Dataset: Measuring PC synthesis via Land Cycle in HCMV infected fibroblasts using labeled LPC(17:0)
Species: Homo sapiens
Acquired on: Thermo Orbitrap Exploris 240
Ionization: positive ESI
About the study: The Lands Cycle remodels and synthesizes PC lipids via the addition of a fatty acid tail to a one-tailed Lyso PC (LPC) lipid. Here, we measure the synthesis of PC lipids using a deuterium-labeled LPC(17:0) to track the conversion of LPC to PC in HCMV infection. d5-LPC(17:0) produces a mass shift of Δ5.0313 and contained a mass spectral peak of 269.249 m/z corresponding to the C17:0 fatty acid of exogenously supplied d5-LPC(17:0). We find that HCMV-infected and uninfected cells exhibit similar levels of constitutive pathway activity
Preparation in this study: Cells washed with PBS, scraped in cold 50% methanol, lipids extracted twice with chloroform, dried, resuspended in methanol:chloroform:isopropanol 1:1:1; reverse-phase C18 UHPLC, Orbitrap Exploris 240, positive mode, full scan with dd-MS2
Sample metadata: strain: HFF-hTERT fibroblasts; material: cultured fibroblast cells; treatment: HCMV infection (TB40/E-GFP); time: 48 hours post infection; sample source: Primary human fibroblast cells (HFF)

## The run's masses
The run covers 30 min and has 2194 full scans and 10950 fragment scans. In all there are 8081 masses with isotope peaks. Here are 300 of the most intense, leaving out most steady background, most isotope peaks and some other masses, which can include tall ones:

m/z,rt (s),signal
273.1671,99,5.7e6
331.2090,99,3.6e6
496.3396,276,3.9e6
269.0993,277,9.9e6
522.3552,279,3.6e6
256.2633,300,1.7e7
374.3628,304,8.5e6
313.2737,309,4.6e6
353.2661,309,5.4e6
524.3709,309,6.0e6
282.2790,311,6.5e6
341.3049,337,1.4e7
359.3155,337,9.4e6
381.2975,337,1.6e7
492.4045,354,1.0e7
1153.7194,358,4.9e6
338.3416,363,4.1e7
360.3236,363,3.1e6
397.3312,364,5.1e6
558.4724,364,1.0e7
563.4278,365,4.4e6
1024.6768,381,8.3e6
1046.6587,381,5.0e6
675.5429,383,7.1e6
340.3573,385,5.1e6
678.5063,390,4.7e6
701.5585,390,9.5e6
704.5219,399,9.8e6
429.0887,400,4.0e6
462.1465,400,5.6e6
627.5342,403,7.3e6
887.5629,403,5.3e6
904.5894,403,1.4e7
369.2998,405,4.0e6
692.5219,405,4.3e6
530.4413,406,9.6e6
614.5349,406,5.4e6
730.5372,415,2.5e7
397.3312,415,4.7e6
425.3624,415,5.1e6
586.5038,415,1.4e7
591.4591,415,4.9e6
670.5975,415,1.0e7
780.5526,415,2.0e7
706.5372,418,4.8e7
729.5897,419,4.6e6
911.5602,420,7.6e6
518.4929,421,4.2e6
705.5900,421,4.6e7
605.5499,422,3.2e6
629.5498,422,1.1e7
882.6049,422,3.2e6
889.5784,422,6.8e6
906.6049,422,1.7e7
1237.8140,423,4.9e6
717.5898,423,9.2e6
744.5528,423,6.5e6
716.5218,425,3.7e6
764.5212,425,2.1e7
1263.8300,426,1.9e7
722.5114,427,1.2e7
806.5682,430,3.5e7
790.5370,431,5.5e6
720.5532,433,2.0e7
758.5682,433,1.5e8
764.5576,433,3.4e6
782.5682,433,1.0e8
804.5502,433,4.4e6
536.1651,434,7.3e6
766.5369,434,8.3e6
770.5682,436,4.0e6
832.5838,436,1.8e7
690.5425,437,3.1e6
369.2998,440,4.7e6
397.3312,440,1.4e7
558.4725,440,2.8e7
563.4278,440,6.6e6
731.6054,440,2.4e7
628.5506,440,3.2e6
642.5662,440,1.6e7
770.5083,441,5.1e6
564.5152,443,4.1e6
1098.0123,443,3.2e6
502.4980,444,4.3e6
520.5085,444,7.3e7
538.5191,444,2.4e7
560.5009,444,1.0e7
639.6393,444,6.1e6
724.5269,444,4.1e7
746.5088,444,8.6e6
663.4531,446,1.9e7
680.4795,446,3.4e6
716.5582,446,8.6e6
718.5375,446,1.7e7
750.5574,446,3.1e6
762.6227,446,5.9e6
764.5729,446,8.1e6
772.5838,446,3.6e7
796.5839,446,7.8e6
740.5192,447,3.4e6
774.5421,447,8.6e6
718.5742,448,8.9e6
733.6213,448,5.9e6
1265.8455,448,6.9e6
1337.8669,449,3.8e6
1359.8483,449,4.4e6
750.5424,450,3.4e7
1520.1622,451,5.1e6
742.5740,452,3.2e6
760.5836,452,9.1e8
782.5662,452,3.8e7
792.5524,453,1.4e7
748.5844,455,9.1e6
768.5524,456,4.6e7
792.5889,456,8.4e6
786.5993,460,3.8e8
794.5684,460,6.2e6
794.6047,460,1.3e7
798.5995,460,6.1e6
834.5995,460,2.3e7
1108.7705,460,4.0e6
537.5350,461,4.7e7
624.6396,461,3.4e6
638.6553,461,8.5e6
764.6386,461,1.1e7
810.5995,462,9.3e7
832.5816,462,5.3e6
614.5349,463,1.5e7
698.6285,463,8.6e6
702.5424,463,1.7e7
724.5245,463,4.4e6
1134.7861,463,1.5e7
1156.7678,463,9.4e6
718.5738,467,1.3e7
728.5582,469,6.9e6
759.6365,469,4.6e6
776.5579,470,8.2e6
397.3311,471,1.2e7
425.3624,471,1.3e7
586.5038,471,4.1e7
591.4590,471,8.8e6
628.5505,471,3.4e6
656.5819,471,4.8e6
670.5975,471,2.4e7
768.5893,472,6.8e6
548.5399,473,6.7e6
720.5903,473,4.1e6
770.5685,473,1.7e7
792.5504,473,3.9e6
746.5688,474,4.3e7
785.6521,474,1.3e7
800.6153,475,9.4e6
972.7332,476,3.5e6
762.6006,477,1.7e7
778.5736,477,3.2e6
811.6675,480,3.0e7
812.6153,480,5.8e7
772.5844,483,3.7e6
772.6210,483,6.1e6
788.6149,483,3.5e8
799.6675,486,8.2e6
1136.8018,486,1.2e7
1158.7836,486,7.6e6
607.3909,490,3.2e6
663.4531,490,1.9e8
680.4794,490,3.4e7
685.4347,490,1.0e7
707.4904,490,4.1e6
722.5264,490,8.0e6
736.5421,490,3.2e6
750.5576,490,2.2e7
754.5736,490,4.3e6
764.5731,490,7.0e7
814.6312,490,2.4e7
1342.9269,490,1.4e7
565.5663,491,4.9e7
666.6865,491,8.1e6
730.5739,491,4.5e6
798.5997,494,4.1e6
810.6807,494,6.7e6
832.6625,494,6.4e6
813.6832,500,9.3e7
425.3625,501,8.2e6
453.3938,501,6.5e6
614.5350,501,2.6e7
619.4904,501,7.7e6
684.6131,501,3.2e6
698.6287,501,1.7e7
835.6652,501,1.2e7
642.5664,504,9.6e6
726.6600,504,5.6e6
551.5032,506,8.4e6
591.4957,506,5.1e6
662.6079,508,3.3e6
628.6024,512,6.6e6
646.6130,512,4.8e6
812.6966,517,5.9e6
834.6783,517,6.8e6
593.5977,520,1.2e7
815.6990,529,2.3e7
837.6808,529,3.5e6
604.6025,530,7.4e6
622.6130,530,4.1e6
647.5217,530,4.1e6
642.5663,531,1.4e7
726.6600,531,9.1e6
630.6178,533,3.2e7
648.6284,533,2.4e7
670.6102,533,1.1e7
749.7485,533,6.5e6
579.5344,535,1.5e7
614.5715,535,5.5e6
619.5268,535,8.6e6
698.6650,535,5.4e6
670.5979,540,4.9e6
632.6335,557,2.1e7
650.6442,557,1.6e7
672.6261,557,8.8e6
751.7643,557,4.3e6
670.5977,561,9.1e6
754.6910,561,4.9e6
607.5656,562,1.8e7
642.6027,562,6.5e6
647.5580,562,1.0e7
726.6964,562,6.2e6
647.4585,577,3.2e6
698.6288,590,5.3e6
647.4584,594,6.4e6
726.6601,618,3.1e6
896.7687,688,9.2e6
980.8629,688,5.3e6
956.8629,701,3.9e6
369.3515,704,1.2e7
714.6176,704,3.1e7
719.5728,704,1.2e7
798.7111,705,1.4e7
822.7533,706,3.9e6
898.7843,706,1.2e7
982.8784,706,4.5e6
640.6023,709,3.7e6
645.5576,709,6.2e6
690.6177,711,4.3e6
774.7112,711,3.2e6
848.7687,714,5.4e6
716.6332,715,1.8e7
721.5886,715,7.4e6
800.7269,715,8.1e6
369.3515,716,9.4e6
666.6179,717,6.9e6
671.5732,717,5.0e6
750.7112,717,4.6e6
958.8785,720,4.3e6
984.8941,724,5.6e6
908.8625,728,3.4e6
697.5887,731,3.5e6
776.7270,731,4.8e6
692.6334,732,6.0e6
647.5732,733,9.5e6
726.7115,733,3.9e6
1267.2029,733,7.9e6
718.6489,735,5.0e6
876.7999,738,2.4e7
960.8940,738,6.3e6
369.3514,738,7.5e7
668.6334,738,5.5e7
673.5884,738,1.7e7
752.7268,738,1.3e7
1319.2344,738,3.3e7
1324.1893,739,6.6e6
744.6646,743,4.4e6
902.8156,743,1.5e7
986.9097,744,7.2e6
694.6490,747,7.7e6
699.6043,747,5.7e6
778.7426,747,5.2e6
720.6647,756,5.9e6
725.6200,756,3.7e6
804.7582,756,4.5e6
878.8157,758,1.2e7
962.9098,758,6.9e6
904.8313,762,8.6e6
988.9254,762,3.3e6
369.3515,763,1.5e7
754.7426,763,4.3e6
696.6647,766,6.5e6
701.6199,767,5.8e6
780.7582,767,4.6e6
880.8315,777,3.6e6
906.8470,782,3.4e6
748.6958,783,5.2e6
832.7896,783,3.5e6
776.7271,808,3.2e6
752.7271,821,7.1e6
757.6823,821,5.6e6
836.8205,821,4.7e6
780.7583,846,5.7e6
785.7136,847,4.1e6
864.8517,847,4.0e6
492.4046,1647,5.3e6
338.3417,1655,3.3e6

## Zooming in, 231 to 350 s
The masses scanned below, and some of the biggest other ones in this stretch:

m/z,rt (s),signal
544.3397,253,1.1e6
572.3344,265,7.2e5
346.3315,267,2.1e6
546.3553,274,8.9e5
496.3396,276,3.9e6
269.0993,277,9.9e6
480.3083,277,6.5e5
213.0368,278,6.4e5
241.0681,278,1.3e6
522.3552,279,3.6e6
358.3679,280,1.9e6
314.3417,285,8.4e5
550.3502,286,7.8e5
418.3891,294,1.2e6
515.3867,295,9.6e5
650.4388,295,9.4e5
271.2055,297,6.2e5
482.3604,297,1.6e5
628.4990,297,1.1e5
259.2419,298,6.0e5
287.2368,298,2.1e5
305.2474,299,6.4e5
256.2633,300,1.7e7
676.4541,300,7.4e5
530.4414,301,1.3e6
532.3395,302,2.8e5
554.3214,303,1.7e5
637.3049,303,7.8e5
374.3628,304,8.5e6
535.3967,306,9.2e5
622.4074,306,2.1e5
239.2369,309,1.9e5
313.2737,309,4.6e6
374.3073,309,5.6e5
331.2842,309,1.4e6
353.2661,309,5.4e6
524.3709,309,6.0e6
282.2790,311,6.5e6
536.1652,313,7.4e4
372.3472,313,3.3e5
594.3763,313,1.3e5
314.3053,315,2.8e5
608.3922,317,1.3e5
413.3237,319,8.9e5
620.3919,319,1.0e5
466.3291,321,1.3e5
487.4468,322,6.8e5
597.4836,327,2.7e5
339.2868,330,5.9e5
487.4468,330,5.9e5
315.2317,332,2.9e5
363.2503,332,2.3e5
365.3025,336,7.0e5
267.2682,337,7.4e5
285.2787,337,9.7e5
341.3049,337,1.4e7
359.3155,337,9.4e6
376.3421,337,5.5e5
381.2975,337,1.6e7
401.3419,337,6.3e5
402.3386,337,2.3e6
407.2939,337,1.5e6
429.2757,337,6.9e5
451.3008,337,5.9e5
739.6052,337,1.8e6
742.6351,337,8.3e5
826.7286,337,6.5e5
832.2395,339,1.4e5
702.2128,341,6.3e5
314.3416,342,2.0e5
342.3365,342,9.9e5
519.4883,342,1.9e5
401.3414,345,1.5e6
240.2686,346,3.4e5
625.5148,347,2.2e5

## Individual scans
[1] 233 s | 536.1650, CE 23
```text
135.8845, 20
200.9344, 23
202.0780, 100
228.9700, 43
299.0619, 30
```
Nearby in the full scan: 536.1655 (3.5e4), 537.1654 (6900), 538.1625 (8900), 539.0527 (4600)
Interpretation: Reads as siloxane background ion. This scan alone may not settle the call. Estimated probability 0.93.

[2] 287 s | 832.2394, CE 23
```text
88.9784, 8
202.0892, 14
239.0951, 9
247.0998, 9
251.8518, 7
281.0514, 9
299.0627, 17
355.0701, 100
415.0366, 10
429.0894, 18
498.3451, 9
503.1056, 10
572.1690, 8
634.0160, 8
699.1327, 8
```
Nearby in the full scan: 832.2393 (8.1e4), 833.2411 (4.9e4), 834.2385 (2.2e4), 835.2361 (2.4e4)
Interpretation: Reads as siloxane background ion. This scan alone may not settle the call. Estimated probability 0.93.

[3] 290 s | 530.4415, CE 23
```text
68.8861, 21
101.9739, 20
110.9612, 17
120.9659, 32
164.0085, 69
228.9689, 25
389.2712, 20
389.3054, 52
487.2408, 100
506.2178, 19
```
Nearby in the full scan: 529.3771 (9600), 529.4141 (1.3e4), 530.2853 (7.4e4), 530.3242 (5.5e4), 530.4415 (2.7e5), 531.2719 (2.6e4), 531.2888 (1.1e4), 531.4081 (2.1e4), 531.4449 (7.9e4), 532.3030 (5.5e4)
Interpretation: Ion formula probably C30H60NO6+. This scan alone may not settle the call. Much of the strong signal is not assigned to this ion.

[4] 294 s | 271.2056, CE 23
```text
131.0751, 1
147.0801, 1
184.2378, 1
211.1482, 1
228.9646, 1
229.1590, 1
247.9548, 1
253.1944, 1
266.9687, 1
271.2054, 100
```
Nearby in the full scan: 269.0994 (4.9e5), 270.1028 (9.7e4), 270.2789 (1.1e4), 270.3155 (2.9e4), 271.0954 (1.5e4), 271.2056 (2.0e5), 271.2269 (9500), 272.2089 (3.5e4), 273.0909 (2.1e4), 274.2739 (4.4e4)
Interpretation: Ion C19H27O+, likely [M+H]+ of C19H26O; structure open. Estimated probability 0.71. Class: Prenol lipids.
Ranked candidates for C19H26O [M+H]+: CC(C)c1ccc2c(c1)C(=O)C1C(C)(C)CCCC21C 0.08; CC(C)c1ccc2c(c1)C(=O)CC1C(C)CCCC21C (in silico) 0.06; not listed 0.86
Assigned peaks: 271.2054 C19H27O+ (precursor); 253.1944 C19H25+; 229.1590 C16H21O+; 211.1482 C16H19+; 147.0801 C10H11O+

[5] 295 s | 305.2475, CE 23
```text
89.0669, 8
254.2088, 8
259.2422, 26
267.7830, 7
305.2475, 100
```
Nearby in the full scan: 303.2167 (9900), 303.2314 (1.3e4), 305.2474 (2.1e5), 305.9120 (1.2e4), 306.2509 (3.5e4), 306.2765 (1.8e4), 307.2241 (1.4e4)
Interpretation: Composition C20H33O2+; not identified further. Estimated probability 0.92.
Ranked candidates for C20H32O2 [M+H]+: CC(C)C1CCC2(C)C(CCC3C4(C)CCCC32OC4=O)C1 0.26; CCC1(C)CCC2(C)C(CCC3C4(C)CCCC32OC4=O)C1 0.08; 8-Abietenic acid, CC(C)C1CCC2=C(CCC3C(C)(C(=O)O)CCCC23C)C1 0.06; not listed 0.60
Assigned peaks: 305.2475 C20H33O2+ (precursor); 259.2422 C19H31+

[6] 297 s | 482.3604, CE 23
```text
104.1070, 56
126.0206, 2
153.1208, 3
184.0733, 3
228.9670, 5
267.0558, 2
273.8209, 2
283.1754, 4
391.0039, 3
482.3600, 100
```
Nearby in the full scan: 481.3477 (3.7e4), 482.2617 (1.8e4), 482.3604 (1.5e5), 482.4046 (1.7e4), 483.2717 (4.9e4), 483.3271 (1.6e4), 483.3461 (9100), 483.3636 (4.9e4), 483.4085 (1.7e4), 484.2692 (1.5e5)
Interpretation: Ion formula probably C24H53NO6P+. This scan alone may not settle the call. Estimated probability 0.71.
Assigned peaks: 482.3600 C24H53NO6P+ (precursor); 184.0733 C5H15NO4P+; 104.1070 C5H14NO+

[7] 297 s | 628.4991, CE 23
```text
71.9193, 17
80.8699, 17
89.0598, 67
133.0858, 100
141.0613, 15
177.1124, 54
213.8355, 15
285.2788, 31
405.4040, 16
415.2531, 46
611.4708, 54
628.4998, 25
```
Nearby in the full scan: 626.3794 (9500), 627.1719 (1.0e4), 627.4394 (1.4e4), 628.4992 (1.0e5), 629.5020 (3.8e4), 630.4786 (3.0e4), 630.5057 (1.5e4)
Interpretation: Ion C32H70NO10+, likely [M+NH4]+ of C32H66O10; structure open. Estimated probability 0.91. Class: Organooxygen compounds.
Ranked candidates for C32H66O10 [M+NH4]+: CCCCCCCCCCCCCCOCCOCCOCCOCCOCCOCCOCCOCCOCCO 0.47; not listed 0.53
Assigned peaks: 628.4998 C32H70NO10+ (precursor); 611.4708 C32H67O10+; 415.2531 C18H39O10+; 285.2788 C18H37O2+; 177.1124 C8H17O4+; 133.0858 C6H13O3+; 89.0598 C4H9O2+

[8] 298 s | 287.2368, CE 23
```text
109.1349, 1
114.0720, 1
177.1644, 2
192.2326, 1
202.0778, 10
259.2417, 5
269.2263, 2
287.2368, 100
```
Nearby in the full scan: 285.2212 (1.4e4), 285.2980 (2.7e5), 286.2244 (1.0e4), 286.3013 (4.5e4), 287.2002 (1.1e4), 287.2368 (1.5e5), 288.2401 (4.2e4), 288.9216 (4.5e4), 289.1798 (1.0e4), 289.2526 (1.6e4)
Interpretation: Ion C20H31O+, likely [M+H]+ of C20H30O; structure open.

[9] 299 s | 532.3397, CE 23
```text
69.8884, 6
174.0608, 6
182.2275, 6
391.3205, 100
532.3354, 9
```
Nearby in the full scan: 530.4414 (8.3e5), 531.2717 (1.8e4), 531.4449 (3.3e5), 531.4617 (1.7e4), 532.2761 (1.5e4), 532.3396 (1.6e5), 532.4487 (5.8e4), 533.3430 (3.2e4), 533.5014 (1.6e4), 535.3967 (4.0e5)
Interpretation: Ion formula probably C27H51NO7P+. Estimated probability 0.81.
Assigned peaks: 532.3354 C27H51NO7P+ (precursor); 391.3205 C25H43O3+

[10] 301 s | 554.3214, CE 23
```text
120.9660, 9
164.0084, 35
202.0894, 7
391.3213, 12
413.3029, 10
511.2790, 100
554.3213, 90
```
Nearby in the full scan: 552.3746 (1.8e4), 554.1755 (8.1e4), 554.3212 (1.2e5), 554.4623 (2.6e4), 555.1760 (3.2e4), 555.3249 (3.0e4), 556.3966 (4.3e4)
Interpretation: Probably PE O-22:3, C27H50NO7P, as [M+Na]+. Estimated probability 0.88.
Assigned peaks: 554.3213 C27H50NNaO7P+ (precursor); 511.2790 C25H45NaO7P+; 391.3213 C25H43O3+; 164.0084 C2H8NNaO4P+

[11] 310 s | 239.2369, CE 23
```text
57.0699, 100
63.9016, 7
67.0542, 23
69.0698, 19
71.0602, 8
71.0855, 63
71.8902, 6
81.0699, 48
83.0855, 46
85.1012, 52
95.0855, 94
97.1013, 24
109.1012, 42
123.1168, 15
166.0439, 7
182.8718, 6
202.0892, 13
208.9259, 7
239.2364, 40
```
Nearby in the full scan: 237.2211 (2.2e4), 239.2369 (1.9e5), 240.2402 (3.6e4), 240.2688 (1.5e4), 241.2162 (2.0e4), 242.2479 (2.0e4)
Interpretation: Composition C16H31O+; not identified further. Estimated probability 1.00.
Assigned peaks: 239.2364 C16H31O+ (precursor); 123.1168 C9H15+; 109.1012 C8H13+; 97.1013 C7H13+; 95.0855 C7H11+; 85.1012 C6H13+; 83.0855 C6H11+; 81.0699 C6H9+; 71.0855 C5H11+; 69.0698 C5H9+; 67.0542 C5H7+; 57.0699 C4H9+

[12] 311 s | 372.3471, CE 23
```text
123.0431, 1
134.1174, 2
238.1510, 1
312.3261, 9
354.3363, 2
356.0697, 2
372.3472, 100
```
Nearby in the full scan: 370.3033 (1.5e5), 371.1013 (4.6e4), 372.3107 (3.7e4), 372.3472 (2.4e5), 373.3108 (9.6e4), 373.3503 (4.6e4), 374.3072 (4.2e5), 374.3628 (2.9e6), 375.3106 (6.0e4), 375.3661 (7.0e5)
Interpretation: Ion C22H46NO3+, likely [M+H]+ of C22H45NO3; structure open. Estimated probability 0.89.
Assigned peaks: 372.3472 C22H46NO3+ (precursor); 354.3363 C22H44NO2+; 312.3261 C20H42NO+; 134.1174 C6H16NO2+

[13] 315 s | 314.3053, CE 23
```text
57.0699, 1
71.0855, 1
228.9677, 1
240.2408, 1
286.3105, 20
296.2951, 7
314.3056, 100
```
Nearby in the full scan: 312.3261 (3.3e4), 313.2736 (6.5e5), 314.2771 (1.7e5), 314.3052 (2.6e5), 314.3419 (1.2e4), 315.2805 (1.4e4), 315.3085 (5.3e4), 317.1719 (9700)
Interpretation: Ion C19H40NO2+, likely [M+H]+ of C19H39NO2; structure open. Estimated probability 0.81.
Assigned peaks: 314.3056 C19H40NO2+ (precursor); 296.2951 C19H38NO+; 286.3105 C18H40NO+; 71.0855 C5H11+; 57.0699 C4H9+

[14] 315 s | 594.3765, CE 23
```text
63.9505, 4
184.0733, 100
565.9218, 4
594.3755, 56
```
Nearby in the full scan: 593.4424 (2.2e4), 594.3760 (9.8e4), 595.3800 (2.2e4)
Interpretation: Tentatively the lipid PC 21:1;O (C29H56NO9P, [M+H]+). Estimated probability 0.60.
Assigned peaks: 594.3755 C29H57NO9P+ (precursor); 184.0733 C5H15NO4P+

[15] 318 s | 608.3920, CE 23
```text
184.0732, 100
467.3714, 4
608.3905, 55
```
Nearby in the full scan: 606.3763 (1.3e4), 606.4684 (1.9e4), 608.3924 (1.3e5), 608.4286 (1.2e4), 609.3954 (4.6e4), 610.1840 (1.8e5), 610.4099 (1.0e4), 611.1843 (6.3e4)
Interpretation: Ion formula probably C30H59NO9P+. Estimated probability 0.80.
Assigned peaks: 608.3905 C30H59NO9P+ (precursor); 184.0732 C5H15NO4P+

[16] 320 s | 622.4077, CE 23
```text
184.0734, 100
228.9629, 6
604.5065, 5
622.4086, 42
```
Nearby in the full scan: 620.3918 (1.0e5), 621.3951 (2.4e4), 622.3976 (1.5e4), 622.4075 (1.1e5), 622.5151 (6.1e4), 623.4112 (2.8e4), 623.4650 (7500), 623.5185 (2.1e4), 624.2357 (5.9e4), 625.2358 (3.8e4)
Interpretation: Probably PC 23:1;O, C31H60NO9P, as [M+H]+. This scan alone may not settle the call. Estimated probability 0.76.
Assigned peaks: 622.4086 C31H61NO9P+ (precursor); 184.0734 C5H15NO4P+

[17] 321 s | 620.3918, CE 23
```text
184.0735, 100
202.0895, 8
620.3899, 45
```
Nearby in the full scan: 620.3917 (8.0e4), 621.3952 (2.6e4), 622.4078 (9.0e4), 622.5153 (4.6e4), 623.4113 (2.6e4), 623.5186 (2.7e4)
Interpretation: Ion formula probably C31H59NO9P+. Estimated probability 0.74.
Assigned peaks: 620.3899 C31H59NO9P+ (precursor); 184.0735 C5H15NO4P+

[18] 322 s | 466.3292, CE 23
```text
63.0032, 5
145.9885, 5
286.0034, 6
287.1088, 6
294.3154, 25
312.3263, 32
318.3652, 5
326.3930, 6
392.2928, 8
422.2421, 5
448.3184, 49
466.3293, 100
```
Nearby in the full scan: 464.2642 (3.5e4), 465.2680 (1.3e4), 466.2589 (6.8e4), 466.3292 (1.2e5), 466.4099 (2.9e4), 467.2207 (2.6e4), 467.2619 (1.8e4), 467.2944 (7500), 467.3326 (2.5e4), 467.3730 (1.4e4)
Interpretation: Ion C23H49NO6P+, likely [M+H]+ of C23H48NO6P; structure open. Estimated probability 0.94.
Assigned peaks: 466.3293 C23H49NO6P+ (precursor); 448.3184 C23H47NO5P+; 392.2928 C20H43NO4P+; 312.3263 C20H42NO+; 294.3154 C20H40N+

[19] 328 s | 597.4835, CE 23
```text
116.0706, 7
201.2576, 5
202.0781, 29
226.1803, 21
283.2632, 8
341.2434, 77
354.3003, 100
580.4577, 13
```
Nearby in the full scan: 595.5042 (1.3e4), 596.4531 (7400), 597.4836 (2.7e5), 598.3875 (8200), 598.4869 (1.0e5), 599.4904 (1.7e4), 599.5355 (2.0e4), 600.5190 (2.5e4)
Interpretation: C34H65N2O6+ fits the precursor's mass; [M+NH4]+ of C34H61NO6. Structure not assigned.
Assigned peaks: 580.4577 C34H62NO6+; 354.3003 C21H40NO3+; 341.2434 C18H33N2O4+; 283.2632 C18H35O2+; 226.1803 C13H24NO2+; 202.0781 C16H10+•; 116.0706 C5H10NO2+

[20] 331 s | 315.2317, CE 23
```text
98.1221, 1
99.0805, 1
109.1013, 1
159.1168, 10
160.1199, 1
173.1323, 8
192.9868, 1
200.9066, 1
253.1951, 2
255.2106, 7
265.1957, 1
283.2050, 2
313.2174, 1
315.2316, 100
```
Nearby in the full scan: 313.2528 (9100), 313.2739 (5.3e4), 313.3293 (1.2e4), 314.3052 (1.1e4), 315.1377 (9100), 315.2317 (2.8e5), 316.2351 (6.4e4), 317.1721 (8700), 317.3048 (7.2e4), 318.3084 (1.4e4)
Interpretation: Composition C21H31O2+; not identified further. Estimated probability 1.00. Class: Prenol lipids.
Assigned peaks: 315.2316 C21H31O2+ (precursor); 283.2050 C20H27O+; 265.1957 C20H25+; 255.2106 C19H27+; 253.1951 C19H25+; 173.1323 C13H17+; 159.1168 C12H15+; 109.1013 C8H13+; 99.0805 C6H11O+

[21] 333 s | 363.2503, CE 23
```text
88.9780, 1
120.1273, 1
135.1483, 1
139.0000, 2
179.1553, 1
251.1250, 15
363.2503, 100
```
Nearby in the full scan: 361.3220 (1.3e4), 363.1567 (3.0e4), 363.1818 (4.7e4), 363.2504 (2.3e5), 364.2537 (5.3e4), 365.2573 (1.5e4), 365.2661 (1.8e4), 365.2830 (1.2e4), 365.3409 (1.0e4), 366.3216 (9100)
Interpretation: Composition C20H36NaO4+; not identified further. Estimated probability 0.99.
Ranked candidates for C20H36O4 [M+Na]+: Bis(2-ethylhexyl), CCCCC(CC)COC(=O)C=CC(=O)OCC(CC)CCCC 0.22; dioctan-2-yl (Z)-but-2-enedioate, CCCCCCC(C)OC(=O)C=CC(=O)OC(C)CCCCCC 0.04; not listed 0.74
Assigned peaks: 363.2503 C20H36NaO4+ (precursor); 251.1250 C12H20NaO4+; 139.0000 C4H4NaO4+

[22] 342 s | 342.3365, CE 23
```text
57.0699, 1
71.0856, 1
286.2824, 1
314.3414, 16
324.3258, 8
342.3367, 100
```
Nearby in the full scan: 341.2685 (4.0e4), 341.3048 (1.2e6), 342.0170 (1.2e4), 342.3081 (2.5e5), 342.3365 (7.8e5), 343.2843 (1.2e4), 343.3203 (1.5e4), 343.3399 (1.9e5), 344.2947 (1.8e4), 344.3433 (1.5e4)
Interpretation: Ion C21H44NO2+, likely [M+H]+ of C21H43NO2; structure open. Estimated probability 0.89.
Assigned peaks: 342.3367 C21H44NO2+ (precursor); 324.3258 C21H42NO+; 314.3414 C20H44NO+; 71.0856 C5H11+; 57.0699 C4H9+

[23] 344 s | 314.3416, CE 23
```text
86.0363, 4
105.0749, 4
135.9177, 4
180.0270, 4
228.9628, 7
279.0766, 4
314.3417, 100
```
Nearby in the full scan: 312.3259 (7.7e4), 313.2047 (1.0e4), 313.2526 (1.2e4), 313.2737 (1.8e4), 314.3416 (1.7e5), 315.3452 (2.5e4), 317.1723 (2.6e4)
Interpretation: Appears at about the same time as scan 22, which has this ion among its fragments, so it may be a piece broken off in the ion source. Without that clue: Ion formula probably C20H44NO+. May be an in-source fragment.

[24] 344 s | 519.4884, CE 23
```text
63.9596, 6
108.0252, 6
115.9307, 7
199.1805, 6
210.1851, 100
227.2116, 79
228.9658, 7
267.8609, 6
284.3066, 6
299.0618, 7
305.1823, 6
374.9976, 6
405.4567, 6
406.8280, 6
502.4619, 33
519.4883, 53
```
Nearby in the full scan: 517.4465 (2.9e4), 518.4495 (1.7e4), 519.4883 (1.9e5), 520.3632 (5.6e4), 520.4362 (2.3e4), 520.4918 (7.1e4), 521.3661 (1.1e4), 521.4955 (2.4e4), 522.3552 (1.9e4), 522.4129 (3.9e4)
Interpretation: Composition C33H63N2O2+; not identified further. Estimated probability 0.97.
Assigned peaks: 519.4883 C33H63N2O2+ (precursor); 502.4619 C33H60NO2+; 227.2116 C13H27N2O+; 210.1851 C13H24NO+; 199.1805 C11H23N2O+

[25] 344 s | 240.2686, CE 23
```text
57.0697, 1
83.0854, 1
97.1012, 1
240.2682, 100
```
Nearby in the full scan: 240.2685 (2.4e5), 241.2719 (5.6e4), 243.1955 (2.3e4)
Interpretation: Composition C16H34N+; not identified further. Estimated probability 0.99.
Assigned peaks: 240.2682 C16H34N+ (precursor); 97.1012 C7H13+; 83.0854 C6H11+; 57.0697 C4H9+

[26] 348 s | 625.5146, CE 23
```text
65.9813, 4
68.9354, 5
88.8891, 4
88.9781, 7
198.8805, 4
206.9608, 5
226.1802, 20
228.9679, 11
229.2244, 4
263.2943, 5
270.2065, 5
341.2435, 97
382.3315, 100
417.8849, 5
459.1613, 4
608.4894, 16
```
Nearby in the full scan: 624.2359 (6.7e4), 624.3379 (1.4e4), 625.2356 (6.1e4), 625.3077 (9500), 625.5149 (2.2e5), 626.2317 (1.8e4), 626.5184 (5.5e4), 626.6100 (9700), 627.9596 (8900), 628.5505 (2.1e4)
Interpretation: Mass differences fit NH3 to 608.4894. Formula candidates: C36H69N2O6+, score 0.89. Assuming C36H69N2O6+: assigned ions: 608.4894 C36H66NO6+, 382.3315 C23H44NO3+, 341.2435 C18H33N2O4+, 270.2065 C15H28NO3+, 226.1802 C13H24NO2+. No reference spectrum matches.

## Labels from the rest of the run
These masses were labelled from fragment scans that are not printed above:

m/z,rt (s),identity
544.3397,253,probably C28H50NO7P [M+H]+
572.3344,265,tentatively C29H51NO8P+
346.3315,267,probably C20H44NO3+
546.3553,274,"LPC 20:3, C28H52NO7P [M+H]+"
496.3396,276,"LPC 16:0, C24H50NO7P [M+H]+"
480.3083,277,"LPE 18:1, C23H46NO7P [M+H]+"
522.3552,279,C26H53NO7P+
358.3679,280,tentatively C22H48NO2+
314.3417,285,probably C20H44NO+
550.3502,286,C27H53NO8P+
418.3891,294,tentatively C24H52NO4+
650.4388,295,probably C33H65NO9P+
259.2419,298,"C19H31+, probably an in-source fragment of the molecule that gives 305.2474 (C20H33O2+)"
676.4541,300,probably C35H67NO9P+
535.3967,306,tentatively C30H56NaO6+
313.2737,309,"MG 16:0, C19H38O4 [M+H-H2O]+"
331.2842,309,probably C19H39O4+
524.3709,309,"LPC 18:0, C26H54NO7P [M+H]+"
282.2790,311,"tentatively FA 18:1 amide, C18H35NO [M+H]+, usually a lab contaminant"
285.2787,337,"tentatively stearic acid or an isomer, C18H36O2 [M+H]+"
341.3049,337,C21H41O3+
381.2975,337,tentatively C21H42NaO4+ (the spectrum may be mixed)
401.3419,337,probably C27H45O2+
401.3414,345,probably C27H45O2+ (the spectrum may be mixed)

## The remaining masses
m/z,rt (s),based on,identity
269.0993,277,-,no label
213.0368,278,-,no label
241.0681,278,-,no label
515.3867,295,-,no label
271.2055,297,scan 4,probably C19H26O [M+H]+
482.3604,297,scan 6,tentatively C24H53NO6P+
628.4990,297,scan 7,probably C32H66O10 [M+NH4]+
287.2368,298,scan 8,probably C20H30O [M+H]+
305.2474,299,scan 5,C20H33O2+
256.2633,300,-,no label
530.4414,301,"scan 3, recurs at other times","tentatively C30H60NO6+ (the spectrum may be mixed) (perhaps background, or a peak's tail)"
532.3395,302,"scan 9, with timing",probably [M+H]+ of the molecule that gives 554.3214 (likely PE O-22:3)
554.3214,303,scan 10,"likely PE O-22:3, C27H50NO7P [M+Na]+"
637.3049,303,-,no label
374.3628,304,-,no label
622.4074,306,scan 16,"likely PC 23:1;O, C31H60NO9P [M+H]+"
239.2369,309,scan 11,C16H31O+
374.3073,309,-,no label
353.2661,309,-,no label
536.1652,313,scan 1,probably a siloxane background ion
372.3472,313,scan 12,probably C22H45NO3 [M+H]+
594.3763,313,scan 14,"tentatively PC 21:1;O, C29H56NO9P [M+H]+"
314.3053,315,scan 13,probably C19H39NO2 [M+H]+
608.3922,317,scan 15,tentatively C30H59NO9P+
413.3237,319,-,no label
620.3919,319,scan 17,tentatively C31H59NO9P+
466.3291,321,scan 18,probably C23H48NO6P [M+H]+
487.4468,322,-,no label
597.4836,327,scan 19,probably C34H61NO6 [M+NH4]+
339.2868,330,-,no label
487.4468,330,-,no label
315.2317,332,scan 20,C21H31O2+
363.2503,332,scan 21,C20H36NaO4+
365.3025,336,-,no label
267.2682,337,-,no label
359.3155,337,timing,probably [M+H]+ of the molecule that gives 381.2975 (tentatively C21H42O4)
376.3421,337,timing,probably [M+NH4]+ of the molecule that gives 381.2975 (tentatively C21H42O4)
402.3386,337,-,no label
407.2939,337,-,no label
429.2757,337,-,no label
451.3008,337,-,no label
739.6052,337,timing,probably [2M+Na]+ of the molecule that gives 381.2975 (tentatively C21H42O4)
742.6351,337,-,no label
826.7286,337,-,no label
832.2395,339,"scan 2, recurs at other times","probably a siloxane background ion (perhaps background, or a peak's tail)"
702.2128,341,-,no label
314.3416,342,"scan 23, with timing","C20H44NO+, probably an in-source fragment of the molecule that gives 342.3365 (C21H43NO2)"
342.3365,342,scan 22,probably C21H43NO2 [M+H]+
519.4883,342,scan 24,C33H63N2O2+
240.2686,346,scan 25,C16H34N+
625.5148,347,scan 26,no label

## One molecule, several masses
- At 303 s, 2 masses probably come from one molecule, likely PE O-22:3 (C27H50NO7P): 554.3214 [M+Na]+ and 532.3395 [M+H]+.
- At 337 s, 4 masses probably come from one molecule, C21H42O4: 381.2975 [M+Na]+, 359.3155 [M+H]+, 376.3421 [M+NH4]+ and 739.6052 [2M+Na]+.
- At 342 s, 2 masses probably come from one molecule, C21H43NO2: 342.3365 [M+H]+ and 314.3416 fragment.